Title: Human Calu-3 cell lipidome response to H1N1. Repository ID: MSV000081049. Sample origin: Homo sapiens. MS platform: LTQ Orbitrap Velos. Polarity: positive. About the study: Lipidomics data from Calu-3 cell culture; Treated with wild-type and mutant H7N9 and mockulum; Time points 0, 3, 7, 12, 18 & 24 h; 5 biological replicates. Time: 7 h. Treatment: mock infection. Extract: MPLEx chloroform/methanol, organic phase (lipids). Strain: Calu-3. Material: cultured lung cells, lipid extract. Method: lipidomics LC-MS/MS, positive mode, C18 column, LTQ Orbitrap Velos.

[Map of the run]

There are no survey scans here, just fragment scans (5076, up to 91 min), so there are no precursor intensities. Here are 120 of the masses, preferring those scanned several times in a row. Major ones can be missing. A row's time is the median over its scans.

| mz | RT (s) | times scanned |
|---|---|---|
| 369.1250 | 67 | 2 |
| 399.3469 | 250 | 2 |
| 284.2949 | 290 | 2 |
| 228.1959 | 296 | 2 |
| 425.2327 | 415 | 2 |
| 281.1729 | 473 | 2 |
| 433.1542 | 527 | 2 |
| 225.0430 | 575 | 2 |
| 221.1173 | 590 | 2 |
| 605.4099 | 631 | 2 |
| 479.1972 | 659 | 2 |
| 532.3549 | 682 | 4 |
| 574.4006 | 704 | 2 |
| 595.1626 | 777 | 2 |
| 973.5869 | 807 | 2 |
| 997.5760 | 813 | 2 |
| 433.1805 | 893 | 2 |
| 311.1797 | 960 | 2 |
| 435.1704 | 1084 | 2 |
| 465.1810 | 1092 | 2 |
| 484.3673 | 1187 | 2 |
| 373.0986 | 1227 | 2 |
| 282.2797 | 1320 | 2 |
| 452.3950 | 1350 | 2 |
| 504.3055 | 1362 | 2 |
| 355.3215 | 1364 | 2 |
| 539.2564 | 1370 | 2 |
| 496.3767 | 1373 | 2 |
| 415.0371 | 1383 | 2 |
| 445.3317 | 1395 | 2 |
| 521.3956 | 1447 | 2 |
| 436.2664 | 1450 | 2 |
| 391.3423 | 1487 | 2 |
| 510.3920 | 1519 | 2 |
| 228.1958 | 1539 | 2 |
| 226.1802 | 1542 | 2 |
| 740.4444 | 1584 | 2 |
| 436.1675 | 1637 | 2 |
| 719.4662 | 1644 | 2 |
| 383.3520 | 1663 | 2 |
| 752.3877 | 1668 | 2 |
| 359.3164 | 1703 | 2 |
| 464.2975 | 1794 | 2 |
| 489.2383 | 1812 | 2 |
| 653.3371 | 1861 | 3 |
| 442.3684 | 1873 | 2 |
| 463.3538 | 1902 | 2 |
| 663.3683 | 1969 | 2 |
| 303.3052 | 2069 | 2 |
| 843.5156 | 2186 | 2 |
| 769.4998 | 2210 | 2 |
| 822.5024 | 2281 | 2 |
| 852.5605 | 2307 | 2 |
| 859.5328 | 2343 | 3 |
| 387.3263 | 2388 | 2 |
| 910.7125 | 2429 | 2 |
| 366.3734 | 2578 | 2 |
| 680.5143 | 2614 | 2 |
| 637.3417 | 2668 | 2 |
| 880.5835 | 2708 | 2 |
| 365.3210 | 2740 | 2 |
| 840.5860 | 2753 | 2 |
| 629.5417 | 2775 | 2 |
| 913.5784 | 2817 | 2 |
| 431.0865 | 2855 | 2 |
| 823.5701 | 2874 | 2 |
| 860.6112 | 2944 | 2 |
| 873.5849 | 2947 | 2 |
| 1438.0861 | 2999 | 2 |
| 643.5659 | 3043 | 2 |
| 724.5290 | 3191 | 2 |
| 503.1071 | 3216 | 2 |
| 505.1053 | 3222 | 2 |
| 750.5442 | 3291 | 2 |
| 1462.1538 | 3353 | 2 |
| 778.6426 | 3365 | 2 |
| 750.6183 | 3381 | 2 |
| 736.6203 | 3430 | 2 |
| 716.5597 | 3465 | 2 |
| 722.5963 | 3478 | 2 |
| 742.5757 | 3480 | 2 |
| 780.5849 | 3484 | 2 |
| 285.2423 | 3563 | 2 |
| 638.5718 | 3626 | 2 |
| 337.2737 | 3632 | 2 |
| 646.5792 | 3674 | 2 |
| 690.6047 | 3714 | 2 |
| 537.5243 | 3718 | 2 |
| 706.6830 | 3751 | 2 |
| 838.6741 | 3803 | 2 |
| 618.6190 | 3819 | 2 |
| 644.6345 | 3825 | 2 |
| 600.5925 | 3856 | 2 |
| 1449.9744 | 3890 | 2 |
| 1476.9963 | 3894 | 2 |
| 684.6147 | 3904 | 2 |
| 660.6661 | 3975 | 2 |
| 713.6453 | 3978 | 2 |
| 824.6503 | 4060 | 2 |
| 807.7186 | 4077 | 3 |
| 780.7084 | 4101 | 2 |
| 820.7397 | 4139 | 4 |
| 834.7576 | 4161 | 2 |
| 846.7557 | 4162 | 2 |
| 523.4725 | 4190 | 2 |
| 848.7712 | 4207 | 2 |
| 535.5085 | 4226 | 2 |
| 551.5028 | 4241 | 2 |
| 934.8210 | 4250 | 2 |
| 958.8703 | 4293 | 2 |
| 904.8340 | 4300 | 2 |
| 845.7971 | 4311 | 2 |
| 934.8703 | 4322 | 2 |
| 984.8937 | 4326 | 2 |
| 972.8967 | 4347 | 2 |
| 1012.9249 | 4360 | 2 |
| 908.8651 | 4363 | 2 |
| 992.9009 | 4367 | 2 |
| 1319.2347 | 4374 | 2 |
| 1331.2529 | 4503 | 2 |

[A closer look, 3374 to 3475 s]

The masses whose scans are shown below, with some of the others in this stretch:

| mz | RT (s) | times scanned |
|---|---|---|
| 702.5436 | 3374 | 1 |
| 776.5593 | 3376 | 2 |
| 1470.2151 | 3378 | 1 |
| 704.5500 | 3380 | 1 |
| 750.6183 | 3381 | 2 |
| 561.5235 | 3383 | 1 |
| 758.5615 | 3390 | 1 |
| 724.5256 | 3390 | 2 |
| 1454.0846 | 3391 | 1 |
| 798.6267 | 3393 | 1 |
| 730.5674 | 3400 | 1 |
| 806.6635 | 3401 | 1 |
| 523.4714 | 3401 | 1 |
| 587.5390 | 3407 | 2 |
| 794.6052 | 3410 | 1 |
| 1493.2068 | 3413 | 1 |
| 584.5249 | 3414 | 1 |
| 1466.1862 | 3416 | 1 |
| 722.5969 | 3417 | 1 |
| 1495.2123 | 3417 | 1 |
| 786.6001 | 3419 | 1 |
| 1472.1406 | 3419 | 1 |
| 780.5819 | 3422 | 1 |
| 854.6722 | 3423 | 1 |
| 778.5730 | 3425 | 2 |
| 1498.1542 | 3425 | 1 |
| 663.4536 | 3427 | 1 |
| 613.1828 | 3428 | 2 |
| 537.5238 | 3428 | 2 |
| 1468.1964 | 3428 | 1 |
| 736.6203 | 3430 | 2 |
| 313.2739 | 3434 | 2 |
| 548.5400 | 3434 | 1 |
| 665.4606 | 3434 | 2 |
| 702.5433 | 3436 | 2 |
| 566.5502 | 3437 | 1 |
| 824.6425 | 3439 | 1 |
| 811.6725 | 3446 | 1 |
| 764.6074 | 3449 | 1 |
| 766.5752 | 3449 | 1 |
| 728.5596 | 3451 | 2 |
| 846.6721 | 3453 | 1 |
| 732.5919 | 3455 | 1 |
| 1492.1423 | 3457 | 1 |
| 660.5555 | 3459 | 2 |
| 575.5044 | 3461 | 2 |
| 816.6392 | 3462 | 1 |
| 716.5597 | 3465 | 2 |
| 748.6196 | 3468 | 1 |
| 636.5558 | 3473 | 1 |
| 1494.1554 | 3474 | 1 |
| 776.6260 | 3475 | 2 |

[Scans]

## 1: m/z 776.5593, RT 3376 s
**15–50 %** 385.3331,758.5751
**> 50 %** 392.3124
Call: Tentative composition C45H79NO7P+.

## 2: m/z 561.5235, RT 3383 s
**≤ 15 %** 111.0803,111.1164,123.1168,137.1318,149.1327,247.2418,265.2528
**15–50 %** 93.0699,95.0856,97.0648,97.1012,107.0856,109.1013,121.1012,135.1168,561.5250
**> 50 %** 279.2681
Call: Fragments: 279.2681 C19H35O+, 95.0856 C7H11+. Tentative composition C37H69O3+. Estimated probability 0.87.

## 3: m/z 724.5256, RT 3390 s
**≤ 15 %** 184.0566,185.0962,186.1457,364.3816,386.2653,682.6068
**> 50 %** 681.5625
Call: Composition C39H76NNaO7P+; not identified further. This scan alone may not settle the call. Some main peaks are unassigned, so the spectrum may be mixed.

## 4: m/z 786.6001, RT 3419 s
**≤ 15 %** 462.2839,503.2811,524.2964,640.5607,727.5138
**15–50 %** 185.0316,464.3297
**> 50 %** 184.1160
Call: Tentative composition C44H85NO8P+. Some main peaks are unassigned, so the spectrum may be mixed.

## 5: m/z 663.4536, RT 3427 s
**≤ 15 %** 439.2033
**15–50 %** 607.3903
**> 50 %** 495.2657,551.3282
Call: Peaks explained: 607.3903 C38H56O4P+, 551.3282 C34H48O4P+, 495.2657 C30H40O4P+, 439.2033 C26H32O4P+. [M+H]+ of C42H63O4P, probably Tris(2,4-di-tert-butylphenyl)phosphate, CC(C)(C)c1ccc(OP(=O)(Oc2ccc(C(C)(C)C)cc2C(C)(C)C)Oc2ccc(C(C)(C)C)cc2C(C)(C)C)c(C(C)(C)C)c1. Estimated probability 0.80. Class: Organic phosphoric acids and derivatives.
Possible structures for C42H63O4P [M+H]+ (probability):
  Tris(2,4-di-tert-butylphenyl)phosphate, CC(C)(C)c1ccc(OP(=O)(Oc2ccc(C(C)(C)C)cc2C(C)(C)C)Oc2ccc(C(C)(C)C)cc2C(C)(C)C)c(C(C)(C)C)c1: 0.80
  tris(3,5-ditert-butylphenyl) phosphate, CC(C)(C)c1cc(OP(=O)(Oc2cc(C(C)(C)C)cc(C(C)(C)C)c2)Oc2cc(C(C)(C)C)cc(C(C)(C)C)c2)cc(C(C)(C)C)c1: 0.04
  not listed: 0.16

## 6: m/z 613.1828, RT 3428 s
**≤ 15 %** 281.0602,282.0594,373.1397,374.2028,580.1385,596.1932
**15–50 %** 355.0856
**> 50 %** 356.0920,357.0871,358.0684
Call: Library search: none. Formula candidates: C33H29N2O10+, score 0.12.

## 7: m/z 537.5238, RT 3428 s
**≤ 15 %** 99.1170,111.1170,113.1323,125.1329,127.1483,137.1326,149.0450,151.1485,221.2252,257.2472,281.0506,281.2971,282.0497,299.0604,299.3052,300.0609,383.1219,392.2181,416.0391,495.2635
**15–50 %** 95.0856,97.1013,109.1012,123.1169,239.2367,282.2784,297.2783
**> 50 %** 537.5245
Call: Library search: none. Formula: undetermined. Fragments with one fitting formula: 123.1169 C9H15+, 109.1012 C8H13+, 99.1170 C7H15+, 97.1013 C7H13+, 95.0856 C7H11+.

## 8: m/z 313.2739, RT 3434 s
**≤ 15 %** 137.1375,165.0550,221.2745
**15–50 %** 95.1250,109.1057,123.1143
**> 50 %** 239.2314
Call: Composition C19H37O3+; not identified further. This scan alone may not settle the call.

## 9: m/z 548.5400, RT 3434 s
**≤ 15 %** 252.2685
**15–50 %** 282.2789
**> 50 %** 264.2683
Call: Assigned product ions: 282.2789 C18H36NO+, 264.2683 C18H34N+, 252.2685 C17H34N+. Likely formula C36H71NO3 ([M+H-H2O]+, ion C36H70NO2+). Estimated probability 0.99. Class: Sphingolipids.

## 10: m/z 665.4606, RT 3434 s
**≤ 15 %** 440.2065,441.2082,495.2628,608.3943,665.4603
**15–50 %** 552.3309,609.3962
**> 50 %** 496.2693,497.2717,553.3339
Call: Tentative composition C42H64O4P+. The selected precursor is its M+2 isotope peak.

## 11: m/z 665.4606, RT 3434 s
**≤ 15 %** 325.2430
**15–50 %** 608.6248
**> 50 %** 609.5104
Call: Tentative composition C42H64O4P+. The selected precursor is its M+2 isotope peak.

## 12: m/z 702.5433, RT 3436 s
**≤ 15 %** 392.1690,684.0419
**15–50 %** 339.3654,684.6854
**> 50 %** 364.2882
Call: Composition C39H77NO7P+; not identified further. This scan alone may not settle the call. Estimated probability 0.97.

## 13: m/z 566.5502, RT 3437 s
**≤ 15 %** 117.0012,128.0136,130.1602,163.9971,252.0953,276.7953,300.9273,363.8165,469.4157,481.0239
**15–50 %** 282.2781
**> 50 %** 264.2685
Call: Fragments: 282.2781 C18H36NO+, 264.2685 C18H34N+. The fragments point to ceramide: Cer 18:1;O2/18:0, C36H71NO3, [M+H]+. Double-bond positions are not determined.

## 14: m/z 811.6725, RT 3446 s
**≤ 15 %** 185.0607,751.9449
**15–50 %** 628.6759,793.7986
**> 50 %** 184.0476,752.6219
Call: Tentative composition C47H92N2O6P+. This scan alone may not settle the call.

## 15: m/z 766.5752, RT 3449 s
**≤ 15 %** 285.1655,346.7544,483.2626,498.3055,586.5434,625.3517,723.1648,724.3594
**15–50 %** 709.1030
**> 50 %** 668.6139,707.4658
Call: Tentative composition C44H81NO7P+.

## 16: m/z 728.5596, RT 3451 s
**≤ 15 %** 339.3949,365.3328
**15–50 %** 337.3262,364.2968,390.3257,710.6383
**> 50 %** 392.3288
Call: Likely formula C41H78NO7P ([M+H]+, ion C41H79NO7P+). Estimated probability 0.93. Class: Glycerophospholipids. This scan alone may not settle the call.

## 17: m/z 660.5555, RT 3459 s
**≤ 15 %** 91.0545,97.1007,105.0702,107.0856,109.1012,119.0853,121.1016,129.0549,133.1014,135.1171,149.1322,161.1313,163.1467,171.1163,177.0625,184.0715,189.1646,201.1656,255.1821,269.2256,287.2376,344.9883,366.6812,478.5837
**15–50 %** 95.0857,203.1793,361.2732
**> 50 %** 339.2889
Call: Fragment formulas: 361.2732 C23H37O3+, 339.2889 C21H39O3+, 269.2256 C20H29+, 203.1793 C15H23+, 121.1016 C9H13+, 95.0857 C7H11+. Tentative composition C41H74NO5+.

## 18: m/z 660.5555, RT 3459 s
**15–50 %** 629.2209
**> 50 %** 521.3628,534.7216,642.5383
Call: Composition C41H74NO5+; not identified further. This scan alone may not settle the call.

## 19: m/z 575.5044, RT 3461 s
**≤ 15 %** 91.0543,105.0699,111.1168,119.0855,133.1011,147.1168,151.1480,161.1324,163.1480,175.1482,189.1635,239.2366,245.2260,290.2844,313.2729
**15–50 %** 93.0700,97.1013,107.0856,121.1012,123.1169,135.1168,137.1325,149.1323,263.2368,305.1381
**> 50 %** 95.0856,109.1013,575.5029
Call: Fragments: 109.1013 C8H13+, 95.0856 C7H11+. Composition C37H67O4+; not identified further. Estimated probability 0.99. Class: Glycerolipids.

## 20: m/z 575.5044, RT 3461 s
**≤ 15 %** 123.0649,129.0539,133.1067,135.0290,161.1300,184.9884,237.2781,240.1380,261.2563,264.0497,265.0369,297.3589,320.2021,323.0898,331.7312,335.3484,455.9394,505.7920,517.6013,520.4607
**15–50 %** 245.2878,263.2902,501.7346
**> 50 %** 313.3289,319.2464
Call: Composition C37H67O4+; not identified further. This scan alone may not settle the call. Some main peaks are unassigned, so the spectrum may be mixed.

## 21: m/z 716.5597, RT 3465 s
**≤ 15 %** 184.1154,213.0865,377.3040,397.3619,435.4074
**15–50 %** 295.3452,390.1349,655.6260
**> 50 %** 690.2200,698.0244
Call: Composition C40H79NO7P+; not identified further. This scan alone may not settle the call.

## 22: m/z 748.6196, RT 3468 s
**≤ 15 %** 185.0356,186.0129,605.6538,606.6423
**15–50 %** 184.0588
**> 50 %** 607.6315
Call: Tentative composition C42H87NO7P+. This scan alone may not settle the call. Estimated probability 0.69.

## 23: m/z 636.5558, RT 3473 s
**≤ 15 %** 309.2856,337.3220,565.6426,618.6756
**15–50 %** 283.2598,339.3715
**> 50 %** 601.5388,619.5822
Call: Tentative composition C39H74NO5+. This scan alone may not settle the call.

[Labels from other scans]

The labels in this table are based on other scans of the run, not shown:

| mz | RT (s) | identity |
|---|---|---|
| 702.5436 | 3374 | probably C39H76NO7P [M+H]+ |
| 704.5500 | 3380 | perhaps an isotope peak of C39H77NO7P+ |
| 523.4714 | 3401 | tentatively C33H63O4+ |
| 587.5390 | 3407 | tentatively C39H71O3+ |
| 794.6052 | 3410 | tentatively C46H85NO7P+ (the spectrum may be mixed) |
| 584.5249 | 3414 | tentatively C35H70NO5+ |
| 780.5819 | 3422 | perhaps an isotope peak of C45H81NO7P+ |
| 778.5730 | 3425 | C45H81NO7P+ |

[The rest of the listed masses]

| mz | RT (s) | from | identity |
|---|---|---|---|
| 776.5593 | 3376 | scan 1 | tentatively C45H79NO7P+ |
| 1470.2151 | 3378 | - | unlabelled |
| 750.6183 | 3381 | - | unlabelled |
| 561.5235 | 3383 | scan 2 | tentatively C37H69O3+ |
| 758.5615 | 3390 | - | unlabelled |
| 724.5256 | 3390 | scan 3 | probably C39H76NNaO7P+ (the spectrum may be mixed) |
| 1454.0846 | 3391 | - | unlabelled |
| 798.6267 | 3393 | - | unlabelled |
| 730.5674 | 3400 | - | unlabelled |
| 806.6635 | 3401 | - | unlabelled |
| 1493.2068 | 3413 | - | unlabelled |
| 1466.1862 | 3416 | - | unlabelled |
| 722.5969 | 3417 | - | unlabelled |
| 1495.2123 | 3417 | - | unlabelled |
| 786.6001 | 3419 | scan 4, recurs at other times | tentatively C44H85NO8P+ (the spectrum may be mixed) (perhaps background, or a peak's tail) |
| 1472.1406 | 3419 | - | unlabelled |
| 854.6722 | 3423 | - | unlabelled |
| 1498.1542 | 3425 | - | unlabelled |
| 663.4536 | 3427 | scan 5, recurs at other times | likely Tris(2,4-di-tert-butylphenyl)phosphate, C42H63O4P [M+H]+, usually a lab contaminant (perhaps background, or a peak's tail) |
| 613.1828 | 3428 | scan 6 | unlabelled |
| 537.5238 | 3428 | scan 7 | unlabelled |
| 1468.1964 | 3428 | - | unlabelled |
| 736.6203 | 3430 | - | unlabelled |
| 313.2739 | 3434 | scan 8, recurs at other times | probably C19H37O3+ (perhaps background, or a peak's tail) |
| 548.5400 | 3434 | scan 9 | probably C36H71NO3 [M+H-H2O]+ |
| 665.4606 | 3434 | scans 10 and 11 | perhaps an isotope peak of C42H64O4P+ |
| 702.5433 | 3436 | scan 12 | probably C39H77NO7P+ |
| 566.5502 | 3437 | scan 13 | Cer 18:1;O2/18:0, C36H71NO3 [M+H]+ |
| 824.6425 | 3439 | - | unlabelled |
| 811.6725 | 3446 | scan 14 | tentatively C47H92N2O6P+ |
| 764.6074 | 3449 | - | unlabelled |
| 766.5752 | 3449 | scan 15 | tentatively C44H81NO7P+ |
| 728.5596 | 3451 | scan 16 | probably C41H78NO7P [M+H]+ |
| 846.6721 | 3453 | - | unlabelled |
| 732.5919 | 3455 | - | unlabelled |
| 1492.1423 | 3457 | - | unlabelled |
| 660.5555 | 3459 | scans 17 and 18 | tentatively C41H74NO5+ |
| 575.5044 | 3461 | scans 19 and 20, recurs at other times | C37H67O4+ (perhaps background, or a peak's tail) |
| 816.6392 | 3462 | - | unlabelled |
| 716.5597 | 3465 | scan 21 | probably C40H79NO7P+ |
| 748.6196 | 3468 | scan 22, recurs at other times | tentatively C42H87NO7P+ (perhaps background, or a peak's tail) |
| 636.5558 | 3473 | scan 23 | tentatively C39H74NO5+ |
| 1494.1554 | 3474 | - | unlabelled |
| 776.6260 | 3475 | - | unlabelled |